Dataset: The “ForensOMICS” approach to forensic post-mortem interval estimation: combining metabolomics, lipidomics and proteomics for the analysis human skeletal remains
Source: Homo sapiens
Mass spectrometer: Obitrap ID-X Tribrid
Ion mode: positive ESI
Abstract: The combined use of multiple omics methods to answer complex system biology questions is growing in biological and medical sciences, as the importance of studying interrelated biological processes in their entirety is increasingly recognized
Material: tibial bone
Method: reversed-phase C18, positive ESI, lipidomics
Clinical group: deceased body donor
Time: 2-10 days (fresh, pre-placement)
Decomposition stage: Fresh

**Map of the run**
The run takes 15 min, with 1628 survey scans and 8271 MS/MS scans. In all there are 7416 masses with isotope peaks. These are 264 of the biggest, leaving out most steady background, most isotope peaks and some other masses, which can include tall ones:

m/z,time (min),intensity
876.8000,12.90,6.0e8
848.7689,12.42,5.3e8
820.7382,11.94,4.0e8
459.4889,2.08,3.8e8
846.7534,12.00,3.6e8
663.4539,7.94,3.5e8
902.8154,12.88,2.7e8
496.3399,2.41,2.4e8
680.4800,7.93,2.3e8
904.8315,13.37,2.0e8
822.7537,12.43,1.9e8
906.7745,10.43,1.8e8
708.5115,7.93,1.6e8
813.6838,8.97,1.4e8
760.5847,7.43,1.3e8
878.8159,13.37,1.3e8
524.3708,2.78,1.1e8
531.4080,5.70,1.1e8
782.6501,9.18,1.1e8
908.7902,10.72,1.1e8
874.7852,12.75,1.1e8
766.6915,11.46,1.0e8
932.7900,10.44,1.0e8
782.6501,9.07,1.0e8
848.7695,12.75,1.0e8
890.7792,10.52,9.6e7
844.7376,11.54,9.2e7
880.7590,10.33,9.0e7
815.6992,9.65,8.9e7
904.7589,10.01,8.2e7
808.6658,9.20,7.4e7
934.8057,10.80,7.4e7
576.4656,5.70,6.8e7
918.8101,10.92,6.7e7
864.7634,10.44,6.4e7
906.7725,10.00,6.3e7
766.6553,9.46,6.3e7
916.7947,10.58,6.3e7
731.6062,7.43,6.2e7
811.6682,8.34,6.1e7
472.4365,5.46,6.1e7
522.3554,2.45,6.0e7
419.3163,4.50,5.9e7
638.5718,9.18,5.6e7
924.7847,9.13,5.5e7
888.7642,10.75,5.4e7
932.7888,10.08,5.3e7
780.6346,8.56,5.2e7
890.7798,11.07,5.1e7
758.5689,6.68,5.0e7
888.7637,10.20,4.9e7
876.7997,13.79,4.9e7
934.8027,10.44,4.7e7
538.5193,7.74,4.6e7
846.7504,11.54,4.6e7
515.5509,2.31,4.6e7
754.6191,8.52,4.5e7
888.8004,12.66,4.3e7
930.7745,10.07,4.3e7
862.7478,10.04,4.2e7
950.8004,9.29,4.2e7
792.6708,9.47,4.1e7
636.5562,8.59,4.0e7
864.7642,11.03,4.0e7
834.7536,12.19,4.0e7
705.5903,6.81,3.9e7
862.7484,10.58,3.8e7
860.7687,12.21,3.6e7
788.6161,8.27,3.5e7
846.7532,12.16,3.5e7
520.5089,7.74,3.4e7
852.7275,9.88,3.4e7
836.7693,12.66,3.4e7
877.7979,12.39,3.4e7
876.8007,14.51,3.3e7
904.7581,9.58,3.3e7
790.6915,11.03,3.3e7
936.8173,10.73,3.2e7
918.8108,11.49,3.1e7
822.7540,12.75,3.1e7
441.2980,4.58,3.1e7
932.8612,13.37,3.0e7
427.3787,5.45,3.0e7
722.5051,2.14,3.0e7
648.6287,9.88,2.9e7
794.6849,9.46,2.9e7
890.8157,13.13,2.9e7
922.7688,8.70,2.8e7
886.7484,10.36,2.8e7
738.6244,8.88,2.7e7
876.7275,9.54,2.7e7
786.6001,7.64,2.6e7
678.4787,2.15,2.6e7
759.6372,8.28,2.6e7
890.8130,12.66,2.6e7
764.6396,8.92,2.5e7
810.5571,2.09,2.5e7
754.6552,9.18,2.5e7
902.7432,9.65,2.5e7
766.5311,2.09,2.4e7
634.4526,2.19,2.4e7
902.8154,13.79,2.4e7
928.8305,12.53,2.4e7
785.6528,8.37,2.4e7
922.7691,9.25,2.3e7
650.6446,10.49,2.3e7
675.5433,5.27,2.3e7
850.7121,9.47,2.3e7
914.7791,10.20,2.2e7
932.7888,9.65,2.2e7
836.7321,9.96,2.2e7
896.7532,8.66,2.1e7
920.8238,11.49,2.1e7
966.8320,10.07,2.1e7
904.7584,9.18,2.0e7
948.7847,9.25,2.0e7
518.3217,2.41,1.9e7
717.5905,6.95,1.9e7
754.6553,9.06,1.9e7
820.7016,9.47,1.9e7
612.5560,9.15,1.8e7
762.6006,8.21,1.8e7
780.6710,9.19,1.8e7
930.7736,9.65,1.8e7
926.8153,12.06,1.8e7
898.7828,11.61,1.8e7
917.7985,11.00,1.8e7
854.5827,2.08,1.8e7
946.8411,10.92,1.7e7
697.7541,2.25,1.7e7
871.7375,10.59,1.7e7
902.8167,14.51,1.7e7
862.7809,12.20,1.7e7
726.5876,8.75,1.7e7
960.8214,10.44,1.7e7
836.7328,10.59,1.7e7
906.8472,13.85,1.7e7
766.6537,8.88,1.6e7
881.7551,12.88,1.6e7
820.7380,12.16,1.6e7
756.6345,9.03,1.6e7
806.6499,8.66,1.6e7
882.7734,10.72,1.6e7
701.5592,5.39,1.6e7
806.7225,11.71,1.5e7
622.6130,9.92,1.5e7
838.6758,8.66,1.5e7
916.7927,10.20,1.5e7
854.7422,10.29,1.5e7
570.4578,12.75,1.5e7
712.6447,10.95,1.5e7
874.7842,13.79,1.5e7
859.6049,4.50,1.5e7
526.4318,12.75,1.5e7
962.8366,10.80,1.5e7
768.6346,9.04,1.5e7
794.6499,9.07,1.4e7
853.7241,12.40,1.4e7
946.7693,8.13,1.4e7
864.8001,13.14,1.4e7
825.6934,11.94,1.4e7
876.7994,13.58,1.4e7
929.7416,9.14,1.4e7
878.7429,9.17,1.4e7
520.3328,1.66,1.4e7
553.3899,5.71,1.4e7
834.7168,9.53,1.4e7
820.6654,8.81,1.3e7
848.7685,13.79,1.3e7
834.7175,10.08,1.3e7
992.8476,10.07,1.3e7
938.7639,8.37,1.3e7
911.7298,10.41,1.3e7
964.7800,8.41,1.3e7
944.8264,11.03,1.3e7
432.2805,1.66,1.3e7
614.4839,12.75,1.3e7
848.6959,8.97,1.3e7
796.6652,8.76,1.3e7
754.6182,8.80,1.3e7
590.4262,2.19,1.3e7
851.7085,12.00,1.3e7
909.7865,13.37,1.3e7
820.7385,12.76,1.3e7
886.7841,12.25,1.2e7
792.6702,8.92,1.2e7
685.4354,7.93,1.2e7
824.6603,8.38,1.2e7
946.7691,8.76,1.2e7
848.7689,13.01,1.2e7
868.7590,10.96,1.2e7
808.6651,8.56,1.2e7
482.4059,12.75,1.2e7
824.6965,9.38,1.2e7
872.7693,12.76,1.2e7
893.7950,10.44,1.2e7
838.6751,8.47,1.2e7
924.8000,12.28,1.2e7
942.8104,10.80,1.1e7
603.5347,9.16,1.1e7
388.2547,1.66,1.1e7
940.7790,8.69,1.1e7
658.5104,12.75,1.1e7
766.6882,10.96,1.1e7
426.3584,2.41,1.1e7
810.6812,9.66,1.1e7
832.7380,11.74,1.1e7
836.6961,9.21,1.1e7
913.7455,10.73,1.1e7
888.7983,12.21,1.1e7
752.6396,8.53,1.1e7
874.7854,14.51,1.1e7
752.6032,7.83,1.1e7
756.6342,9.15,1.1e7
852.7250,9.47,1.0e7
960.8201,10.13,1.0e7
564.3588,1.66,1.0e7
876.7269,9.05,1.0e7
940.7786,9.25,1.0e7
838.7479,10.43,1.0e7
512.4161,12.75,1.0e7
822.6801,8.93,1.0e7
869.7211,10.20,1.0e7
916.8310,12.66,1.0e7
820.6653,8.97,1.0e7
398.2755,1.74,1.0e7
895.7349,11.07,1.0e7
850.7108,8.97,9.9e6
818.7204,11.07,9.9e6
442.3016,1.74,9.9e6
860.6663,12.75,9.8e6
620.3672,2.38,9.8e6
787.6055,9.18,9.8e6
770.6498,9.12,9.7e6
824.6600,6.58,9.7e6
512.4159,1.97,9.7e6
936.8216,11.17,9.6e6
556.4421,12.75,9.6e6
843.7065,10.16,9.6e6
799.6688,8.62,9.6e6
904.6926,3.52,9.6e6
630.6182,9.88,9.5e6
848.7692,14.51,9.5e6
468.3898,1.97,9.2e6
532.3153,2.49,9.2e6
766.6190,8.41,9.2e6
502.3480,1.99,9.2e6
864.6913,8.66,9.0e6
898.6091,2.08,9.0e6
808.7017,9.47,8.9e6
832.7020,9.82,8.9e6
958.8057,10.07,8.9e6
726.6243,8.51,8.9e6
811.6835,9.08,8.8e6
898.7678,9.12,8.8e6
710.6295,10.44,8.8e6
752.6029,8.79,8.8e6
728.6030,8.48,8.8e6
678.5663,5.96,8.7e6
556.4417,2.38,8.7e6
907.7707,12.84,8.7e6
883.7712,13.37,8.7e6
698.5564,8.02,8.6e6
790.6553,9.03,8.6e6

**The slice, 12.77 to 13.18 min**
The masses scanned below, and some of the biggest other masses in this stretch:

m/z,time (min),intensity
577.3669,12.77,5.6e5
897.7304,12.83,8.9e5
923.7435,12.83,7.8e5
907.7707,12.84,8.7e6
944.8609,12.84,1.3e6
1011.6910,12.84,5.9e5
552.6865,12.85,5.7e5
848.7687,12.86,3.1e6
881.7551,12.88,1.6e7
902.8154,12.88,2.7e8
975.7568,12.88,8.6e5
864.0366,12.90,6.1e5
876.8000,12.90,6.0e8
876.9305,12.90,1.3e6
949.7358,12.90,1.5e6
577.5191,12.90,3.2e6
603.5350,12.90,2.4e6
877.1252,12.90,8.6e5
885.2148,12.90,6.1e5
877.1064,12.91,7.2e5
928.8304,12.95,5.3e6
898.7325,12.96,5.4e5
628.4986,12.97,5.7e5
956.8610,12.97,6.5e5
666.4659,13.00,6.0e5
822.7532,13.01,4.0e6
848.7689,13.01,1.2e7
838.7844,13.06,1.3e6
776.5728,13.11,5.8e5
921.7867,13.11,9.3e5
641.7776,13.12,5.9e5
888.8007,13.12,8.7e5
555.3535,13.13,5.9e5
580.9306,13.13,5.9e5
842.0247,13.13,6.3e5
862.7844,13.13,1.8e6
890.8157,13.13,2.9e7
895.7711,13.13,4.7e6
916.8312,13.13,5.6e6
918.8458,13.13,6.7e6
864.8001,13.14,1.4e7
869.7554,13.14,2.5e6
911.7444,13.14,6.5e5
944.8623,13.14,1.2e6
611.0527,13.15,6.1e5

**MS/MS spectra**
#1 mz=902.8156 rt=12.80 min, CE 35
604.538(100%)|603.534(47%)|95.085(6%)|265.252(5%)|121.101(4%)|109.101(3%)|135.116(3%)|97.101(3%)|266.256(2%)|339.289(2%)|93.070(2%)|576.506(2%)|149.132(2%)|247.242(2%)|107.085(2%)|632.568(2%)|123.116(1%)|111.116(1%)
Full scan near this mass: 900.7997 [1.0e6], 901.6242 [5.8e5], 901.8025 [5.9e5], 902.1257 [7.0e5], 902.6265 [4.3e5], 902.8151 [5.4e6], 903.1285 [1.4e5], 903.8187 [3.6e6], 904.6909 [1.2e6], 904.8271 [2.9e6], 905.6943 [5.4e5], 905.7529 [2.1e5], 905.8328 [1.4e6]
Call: [M+NH4]+ of TG 54:3, C57H104O6 (rule-based lipid annotation). Sum composition; the individual chains are not resolved.
Peak assignments:
  95.085 C7H11+
  265.252 C18H33O+
  603.534 C39H71O4+

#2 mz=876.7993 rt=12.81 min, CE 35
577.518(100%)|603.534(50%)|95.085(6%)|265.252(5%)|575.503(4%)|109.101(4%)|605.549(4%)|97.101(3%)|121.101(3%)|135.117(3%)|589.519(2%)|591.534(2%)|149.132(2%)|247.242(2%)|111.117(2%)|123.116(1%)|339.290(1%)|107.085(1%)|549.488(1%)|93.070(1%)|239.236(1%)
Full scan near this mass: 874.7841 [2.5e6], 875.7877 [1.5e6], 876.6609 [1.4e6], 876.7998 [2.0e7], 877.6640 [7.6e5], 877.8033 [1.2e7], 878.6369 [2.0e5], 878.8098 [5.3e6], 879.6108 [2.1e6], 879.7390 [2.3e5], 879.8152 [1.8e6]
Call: Lipid: TG 52:2 (C55H102O6, [M+NH4]+). Sum composition; the individual chains are not resolved.
Peak assignments:
  95.085 C7H11+
  109.101 C8H13+
  265.252 C18H33O+
  575.503 C37H67O4+
  577.518 C37H69O4+
  603.534 C39H71O4+

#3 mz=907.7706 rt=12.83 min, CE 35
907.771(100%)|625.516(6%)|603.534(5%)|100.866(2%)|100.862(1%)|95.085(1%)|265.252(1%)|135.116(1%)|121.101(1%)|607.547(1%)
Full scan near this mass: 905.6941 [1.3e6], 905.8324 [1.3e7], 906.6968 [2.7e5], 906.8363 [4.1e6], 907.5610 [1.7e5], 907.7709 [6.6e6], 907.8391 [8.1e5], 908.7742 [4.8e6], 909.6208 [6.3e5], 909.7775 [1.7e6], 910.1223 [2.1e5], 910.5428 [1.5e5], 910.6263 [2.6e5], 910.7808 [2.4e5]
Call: Elutes with scan 1, and the two masses fit one molecule, C57H104O6, as [M+NH4]+ there and [M+Na]+ here. So this ion is probably C57H104NaO6+.
Peak assignments:
  95.085 C7H11+
  121.101 C9H13+
  135.116 C10H15+
  265.252 C18H33O+
  603.534 C39H71O4+
  907.771 C57H104NaO6+ precursor

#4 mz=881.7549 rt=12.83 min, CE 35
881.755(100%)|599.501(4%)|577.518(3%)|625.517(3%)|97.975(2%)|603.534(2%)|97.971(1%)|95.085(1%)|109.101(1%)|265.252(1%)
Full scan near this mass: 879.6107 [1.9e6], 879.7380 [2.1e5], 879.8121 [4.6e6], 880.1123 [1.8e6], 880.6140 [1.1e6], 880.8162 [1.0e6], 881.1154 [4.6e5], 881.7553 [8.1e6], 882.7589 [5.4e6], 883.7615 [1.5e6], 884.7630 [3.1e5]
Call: Appears at about the same time as scan 2, and the two masses fit one molecule, C55H102O6, as [M+NH4]+ there and [M+Na]+ here. That would make the ion C55H102NaO6+.
Peak assignments:
  95.085 C7H11+
  109.101 C8H13+
  265.252 C18H33O+
  577.518 C37H69O4+
  603.534 C39H71O4+
  625.517 C39H70NaO4+
  881.755 C55H102NaO6+ precursor

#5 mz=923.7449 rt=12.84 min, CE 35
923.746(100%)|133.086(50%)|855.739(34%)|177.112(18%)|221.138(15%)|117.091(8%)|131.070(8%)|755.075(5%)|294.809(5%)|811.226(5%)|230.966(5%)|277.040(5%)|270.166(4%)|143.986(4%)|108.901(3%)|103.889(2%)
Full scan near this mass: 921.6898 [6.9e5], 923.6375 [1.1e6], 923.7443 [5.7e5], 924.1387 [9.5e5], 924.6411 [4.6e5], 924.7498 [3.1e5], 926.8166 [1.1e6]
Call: Best ion formula, uncertain: C57H104KO6+.
Peak assignments:
  117.091 C6H13O2+
  131.070 C6H11O3+
  855.739 C55H99O6+
  923.746 C57H104KO6+ precursor

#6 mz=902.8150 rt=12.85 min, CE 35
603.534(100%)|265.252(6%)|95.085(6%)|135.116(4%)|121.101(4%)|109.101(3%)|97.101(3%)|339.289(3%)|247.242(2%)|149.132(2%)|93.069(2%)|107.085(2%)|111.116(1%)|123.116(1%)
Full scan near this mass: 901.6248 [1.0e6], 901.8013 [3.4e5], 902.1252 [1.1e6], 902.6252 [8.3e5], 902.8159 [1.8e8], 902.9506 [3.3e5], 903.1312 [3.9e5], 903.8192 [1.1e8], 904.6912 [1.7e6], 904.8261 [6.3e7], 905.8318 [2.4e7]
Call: Lipid: TG 54:3 (C57H104O6, [M+NH4]+).
Peak assignments:
  95.085 C7H11+
  121.101 C9H13+
  135.116 C10H15+
  265.252 C18H33O+
  603.534 C39H71O4+

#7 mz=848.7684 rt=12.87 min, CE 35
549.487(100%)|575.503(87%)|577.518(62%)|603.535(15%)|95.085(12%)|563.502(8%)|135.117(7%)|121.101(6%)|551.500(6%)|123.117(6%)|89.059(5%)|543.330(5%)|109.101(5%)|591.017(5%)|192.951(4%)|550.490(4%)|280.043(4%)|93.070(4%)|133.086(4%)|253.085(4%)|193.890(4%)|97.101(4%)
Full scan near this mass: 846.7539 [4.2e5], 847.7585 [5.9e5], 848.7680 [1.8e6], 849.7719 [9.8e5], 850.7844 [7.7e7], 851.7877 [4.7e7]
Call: [M+NH4]+ of TG 50:2, C53H98O6 (rule-based lipid annotation).
Peak assignments:
  93.070 C7H9+
  95.085 C7H11+
  109.101 C8H13+
  121.101 C9H13+
  123.117 C9H15+
  135.117 C10H15+
  549.487 C35H65O4+
  551.500 C35H67O4+
  563.502 C36H67O4+
  575.503 C37H67O4+
  577.518 C37H69O4+
  603.535 C39H71O4+

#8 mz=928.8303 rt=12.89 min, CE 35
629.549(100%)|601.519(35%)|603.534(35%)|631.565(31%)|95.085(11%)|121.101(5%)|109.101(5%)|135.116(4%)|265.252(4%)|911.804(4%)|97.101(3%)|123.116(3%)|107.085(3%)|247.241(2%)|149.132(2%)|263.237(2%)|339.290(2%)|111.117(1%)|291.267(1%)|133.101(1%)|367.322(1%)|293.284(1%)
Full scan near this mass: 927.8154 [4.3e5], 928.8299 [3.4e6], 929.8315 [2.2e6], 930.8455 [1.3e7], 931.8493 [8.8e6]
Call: triacylglycerol; TG 56:4; C59H106O6; [M+NH4]+. Sum composition; the individual chains are not resolved.
Peak assignments:
  95.085 C7H11+
  109.101 C8H13+
  121.101 C9H13+
  135.116 C10H15+
  265.252 C18H33O+
  601.519 C39H69O4+
  603.534 C39H71O4+
  629.549 C41H73O4+
  631.565 C41H75O4+
  911.804 C59H107O6+

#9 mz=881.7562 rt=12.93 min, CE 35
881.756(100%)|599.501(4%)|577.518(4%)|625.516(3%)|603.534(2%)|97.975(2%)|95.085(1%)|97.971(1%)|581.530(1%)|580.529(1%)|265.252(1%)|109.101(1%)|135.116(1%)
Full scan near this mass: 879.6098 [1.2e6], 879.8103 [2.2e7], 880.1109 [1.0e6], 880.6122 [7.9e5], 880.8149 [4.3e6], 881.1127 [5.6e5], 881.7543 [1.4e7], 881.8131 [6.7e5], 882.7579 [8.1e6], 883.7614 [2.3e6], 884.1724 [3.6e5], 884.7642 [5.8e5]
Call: Elutes with scan 2, and the two masses fit one molecule, C55H102O6, as [M+NH4]+ there and [M+Na]+ here. So this ion is probably C55H102NaO6+.
Peak assignments:
  95.085 C7H11+
  109.101 C8H13+
  135.116 C10H15+
  265.252 C18H33O+
  577.518 C37H69O4+
  581.530 C40H69O2+
  603.534 C39H71O4+
  625.516 C39H70NaO4+
  881.756 C55H102NaO6+ precursor

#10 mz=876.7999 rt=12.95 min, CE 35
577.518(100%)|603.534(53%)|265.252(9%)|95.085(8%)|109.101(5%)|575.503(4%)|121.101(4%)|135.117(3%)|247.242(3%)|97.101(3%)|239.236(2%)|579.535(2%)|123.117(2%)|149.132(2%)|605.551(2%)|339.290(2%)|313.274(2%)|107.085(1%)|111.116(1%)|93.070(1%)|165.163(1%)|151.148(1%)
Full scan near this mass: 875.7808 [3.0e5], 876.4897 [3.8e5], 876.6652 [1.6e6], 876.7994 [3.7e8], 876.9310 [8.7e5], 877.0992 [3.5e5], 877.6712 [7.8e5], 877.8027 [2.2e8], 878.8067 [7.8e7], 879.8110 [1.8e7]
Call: Lipid: TG 52:2 (C55H102O6, [M+NH4]+). Sum composition; the individual chains are not resolved.
Peak assignments:
  95.085 C7H11+
  109.101 C8H13+
  121.101 C9H13+
  265.252 C18H33O+
  575.503 C37H67O4+
  577.518 C37H69O4+
  603.534 C39H71O4+

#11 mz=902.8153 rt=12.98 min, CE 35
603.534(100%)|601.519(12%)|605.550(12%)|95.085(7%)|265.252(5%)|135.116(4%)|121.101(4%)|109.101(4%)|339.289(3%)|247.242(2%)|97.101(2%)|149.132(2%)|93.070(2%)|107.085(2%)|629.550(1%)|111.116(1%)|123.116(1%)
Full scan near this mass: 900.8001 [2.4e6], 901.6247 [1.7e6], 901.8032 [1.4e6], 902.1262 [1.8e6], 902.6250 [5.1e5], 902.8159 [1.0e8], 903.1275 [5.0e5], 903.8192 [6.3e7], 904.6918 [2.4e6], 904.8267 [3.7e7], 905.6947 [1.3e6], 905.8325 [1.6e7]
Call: [M+NH4]+ of TG 54:3, C57H104O6 (rule-based lipid annotation).
Peak assignments:
  95.085 C7H11+
  135.116 C10H15+
  265.252 C18H33O+
  601.519 C39H69O4+
  603.534 C39H71O4+
  605.550 C39H73O4+

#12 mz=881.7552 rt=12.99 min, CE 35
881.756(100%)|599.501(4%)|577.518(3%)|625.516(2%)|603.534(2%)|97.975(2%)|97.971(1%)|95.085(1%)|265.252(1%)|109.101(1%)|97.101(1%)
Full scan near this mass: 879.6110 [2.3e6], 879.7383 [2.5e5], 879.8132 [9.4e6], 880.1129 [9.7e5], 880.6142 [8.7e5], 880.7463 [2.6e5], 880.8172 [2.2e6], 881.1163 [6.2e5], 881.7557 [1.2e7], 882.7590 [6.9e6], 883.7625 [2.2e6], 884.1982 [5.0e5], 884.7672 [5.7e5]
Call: Appears at about the same time as scan 2, and the two masses fit one molecule, C55H102O6, as [M+NH4]+ there and [M+Na]+ here. The ion is then C55H102NaO6+.
Peak assignments:
  95.085 C7H11+
  97.101 C7H13+
  109.101 C8H13+
  265.252 C18H33O+
  577.518 C37H69O4+
  603.534 C39H71O4+
  625.516 C39H70NaO4+
  881.756 C55H102NaO6+ precursor

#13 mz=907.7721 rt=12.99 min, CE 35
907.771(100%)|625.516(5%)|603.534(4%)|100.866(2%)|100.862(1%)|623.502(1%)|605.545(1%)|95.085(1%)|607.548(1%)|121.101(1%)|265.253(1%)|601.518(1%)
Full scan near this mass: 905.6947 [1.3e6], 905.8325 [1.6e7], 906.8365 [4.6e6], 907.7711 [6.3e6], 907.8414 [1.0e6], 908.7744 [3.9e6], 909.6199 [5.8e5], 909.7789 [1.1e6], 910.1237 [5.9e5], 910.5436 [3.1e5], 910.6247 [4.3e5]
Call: Elutes with scan 1, and together they fit one molecule, C57H104O6, as [M+NH4]+ there and [M+Na]+ here. That would make the ion C57H104NaO6+.
Peak assignments:
  95.085 C7H11+
  121.101 C9H13+
  265.253 C18H33O+
  603.534 C39H71O4+
  605.545 C37H74NaO4+
  623.502 C39H68NaO4+
  907.771 C57H104NaO6+ precursor

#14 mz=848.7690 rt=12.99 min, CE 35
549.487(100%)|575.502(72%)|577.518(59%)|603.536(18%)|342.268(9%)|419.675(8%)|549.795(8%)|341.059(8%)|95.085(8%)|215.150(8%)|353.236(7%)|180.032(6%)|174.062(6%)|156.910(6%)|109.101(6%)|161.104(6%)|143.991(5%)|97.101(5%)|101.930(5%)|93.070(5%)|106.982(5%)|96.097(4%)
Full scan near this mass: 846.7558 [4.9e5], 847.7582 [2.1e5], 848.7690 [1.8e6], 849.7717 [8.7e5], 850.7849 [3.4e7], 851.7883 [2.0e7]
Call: Level 3: TG 50:2 | C53H98O6 | [M+NH4]+. Only the total of carbons and double bonds is known.
Peak assignments:
  93.070 C7H9+
  95.085 C7H11+
  97.101 C7H13+
  109.101 C8H13+
  549.487 C35H65O4+
  575.502 C37H67O4+
  577.518 C37H69O4+
  603.536 C39H71O4+

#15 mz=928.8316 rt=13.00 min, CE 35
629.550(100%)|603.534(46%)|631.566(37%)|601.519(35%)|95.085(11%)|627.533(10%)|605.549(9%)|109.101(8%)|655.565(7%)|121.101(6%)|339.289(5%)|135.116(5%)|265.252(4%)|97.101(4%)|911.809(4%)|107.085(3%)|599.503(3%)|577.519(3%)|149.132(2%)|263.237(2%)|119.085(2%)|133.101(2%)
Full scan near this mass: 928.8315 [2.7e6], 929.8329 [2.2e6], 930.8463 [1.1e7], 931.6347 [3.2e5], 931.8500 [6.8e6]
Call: Level 3: TG 56:4 | C59H106O6 | [M+NH4]+.
Peak assignments:
  95.085 C7H11+
  109.101 C8H13+
  121.101 C9H13+
  135.116 C10H15+
  339.289 C21H39O3+
  601.519 C39H69O4+
  603.534 C39H71O4+
  605.549 C39H73O4+
  627.533 C41H71O4+
  629.550 C41H73O4+
  631.566 C41H75O4+
  655.565 C43H75O4+

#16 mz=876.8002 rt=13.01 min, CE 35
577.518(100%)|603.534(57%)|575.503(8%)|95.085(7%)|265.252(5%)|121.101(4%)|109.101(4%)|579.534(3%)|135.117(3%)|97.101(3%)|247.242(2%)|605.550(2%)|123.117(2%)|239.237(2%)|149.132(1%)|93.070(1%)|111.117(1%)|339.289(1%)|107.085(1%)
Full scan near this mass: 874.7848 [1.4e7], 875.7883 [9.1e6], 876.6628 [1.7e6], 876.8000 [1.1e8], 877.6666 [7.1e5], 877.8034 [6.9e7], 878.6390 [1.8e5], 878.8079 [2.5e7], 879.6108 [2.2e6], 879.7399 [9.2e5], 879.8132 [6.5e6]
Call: Lipid: TG 52:2 (C55H102O6, [M+NH4]+).
Peak assignments:
  95.085 C7H11+
  121.101 C9H13+
  265.252 C18H33O+
  575.503 C37H67O4+
  577.518 C37H69O4+
  603.534 C39H71O4+

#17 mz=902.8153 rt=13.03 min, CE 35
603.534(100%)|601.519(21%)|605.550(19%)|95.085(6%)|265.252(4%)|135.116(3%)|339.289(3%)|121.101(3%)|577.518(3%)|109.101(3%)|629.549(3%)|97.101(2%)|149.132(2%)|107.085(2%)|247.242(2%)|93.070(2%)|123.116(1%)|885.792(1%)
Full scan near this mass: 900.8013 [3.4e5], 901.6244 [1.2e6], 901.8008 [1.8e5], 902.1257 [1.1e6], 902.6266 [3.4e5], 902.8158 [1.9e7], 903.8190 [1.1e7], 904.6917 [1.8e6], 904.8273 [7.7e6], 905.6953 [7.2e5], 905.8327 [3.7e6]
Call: [M+NH4]+ of TG 54:3, C57H104O6 (rule-based lipid annotation). Only the total of carbons and double bonds is known.
Peak assignments:
  95.085 C7H11+
  601.519 C39H69O4+
  603.534 C39H71O4+
  605.550 C39H73O4+

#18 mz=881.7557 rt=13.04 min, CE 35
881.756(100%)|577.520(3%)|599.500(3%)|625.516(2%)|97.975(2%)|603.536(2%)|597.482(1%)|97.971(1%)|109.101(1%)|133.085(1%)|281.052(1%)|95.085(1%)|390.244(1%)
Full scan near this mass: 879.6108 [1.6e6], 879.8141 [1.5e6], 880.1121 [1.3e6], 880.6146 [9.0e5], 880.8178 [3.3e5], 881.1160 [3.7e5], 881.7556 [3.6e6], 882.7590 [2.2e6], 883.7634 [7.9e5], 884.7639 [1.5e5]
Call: This mass peaks at the same time as that of scan 2, and together they fit one molecule, C55H102O6, as [M+NH4]+ there and [M+Na]+ here. The ion is then C55H102NaO6+.
Peak assignments:
  95.085 C7H11+
  109.101 C8H13+
  577.520 C37H69O4+
  597.482 C37H66NaO4+
  625.516 C39H70NaO4+
  881.756 C55H102NaO6+ precursor

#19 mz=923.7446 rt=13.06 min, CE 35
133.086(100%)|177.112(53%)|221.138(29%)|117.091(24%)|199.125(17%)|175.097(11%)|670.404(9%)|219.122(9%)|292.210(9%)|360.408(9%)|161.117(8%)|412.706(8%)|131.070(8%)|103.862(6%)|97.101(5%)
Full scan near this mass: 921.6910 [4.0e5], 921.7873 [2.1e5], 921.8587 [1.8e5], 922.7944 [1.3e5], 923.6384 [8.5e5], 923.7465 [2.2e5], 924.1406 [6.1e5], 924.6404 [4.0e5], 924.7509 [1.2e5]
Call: Best ion formula, uncertain: C57H104KO6+.
Peak assignments:
  97.101 C7H13+
  117.091 C6H13O2+
  131.070 C6H11O3+
  161.117 C8H17O3+
  175.097 C8H15O4+
  219.122 C10H19O5+

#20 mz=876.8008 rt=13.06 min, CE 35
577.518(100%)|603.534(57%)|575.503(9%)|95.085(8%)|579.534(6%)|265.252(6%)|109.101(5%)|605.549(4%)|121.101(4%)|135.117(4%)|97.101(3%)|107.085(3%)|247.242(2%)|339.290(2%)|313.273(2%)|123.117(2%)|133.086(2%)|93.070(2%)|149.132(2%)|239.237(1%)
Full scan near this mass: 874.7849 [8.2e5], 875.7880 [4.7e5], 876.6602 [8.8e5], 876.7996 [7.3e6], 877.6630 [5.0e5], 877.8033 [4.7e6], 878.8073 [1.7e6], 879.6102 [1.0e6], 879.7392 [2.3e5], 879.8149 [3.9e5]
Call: Lipid: TG 52:2 (C55H102O6, [M+NH4]+). Only the total of carbons and double bonds is known.
Peak assignments:
  95.085 C7H11+
  109.101 C8H13+
  265.252 C18H33O+
  575.503 C37H67O4+
  577.518 C37H69O4+
  579.534 C37H71O4+
  603.534 C39H71O4+
  605.549 C39H73O4+

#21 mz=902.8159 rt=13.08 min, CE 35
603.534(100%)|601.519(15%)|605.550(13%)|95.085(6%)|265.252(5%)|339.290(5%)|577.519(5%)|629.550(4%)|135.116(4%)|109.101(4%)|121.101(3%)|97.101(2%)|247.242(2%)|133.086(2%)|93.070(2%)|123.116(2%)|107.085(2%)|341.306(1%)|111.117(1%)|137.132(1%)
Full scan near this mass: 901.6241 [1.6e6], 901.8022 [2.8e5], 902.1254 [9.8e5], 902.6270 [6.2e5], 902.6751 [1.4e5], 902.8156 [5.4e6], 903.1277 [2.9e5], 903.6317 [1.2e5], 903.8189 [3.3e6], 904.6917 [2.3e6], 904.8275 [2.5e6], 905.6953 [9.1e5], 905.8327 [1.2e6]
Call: triacylglycerol; TG 54:3; C57H104O6; [M+NH4]+.
Peak assignments:
  95.085 C7H11+
  265.252 C18H33O+
  339.290 C21H39O3+
  577.519 C37H69O4+
  601.519 C39H69O4+
  603.534 C39H71O4+
  605.550 C39H73O4+
  629.550 C41H73O4+

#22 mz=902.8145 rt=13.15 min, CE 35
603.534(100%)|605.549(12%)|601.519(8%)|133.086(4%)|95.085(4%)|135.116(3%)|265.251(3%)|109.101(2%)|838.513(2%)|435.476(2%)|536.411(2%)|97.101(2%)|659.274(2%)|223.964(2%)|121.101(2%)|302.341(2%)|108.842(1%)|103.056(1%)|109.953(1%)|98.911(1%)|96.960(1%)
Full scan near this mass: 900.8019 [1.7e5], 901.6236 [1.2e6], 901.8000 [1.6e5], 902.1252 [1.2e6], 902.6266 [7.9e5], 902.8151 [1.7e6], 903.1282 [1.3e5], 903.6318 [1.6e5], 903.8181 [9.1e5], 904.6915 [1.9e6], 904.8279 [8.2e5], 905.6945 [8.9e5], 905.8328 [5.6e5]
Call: [M+NH4]+ of TG 54:3, C57H104O6 (rule-based lipid annotation).
Peak assignments:
  601.519 C39H69O4+
  603.534 C39H71O4+
  605.549 C39H73O4+

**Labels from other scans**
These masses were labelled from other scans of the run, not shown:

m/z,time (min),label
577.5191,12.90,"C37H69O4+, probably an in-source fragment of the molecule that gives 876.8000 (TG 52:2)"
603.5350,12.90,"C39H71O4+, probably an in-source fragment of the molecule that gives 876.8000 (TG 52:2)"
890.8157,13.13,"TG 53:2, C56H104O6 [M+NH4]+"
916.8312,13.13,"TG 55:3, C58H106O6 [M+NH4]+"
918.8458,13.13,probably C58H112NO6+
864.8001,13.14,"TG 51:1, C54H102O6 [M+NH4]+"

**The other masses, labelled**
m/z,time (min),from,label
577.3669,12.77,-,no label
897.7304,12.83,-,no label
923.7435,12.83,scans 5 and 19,tentatively C57H104KO6+
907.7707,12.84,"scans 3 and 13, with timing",probably [M+Na]+ of the molecule that gives 902.8154 (TG 54:3)
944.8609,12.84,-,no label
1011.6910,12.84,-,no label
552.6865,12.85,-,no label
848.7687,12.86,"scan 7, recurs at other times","TG 50:2, C53H98O6 [M+NH4]+ (perhaps background, or a peak's tail)"
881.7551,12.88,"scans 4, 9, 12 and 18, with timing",probably [M+Na]+ of the molecule that gives 876.8000 (TG 52:2)
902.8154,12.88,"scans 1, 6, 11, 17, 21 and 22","TG 54:3, C57H104O6 [M+NH4]+"
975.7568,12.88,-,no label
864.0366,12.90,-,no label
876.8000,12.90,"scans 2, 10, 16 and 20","TG 52:2, C55H102O6 [M+NH4]+"
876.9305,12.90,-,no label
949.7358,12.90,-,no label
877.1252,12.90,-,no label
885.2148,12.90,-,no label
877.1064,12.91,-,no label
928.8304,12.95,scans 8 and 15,"TG 56:4, C59H106O6 [M+NH4]+"
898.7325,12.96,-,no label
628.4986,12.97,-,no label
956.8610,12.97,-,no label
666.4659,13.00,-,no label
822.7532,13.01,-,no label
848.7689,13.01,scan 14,"TG 50:2, C53H98O6 [M+NH4]+"
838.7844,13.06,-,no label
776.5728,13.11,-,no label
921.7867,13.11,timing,probably [M+Na]+ of the molecule that gives 916.8312 (TG 55:3)
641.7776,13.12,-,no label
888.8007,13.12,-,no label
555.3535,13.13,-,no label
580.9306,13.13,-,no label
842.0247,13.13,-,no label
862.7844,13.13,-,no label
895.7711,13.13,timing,probably [M+Na]+ of the molecule that gives 890.8157 (TG 53:2)
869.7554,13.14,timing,probably [M+Na]+ of the molecule that gives 864.8001 (TG 51:1)
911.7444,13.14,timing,probably [M+K]+ of the molecule that gives 890.8157 (TG 53:2)
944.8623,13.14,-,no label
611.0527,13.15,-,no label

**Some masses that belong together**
- At 12.88 min, 2 masses probably come from one molecule, TG 54:3 (C57H104O6): 902.8154 [M+NH4]+ and 907.7707 [M+Na]+.
- At 12.90 min, 4 masses probably come from one molecule, TG 52:2 (C55H102O6): 876.8000 [M+NH4]+, 881.7551 [M+Na]+, 577.5191 fragment and 603.5350 fragment.
- At 13.13 min, 3 masses probably come from one molecule, TG 53:2 (C56H104O6): 890.8157 [M+NH4]+, 895.7711 [M+Na]+ and 911.7444 [M+K]+.
- At 13.13 min, 2 masses probably come from one molecule, TG 55:3 (C58H106O6): 916.8312 [M+NH4]+ and 921.7867 [M+Na]+.
- At 13.14 min, 2 masses probably come from one molecule, TG 51:1 (C54H102O6): 864.8001 [M+NH4]+ and 869.7554 [M+Na]+.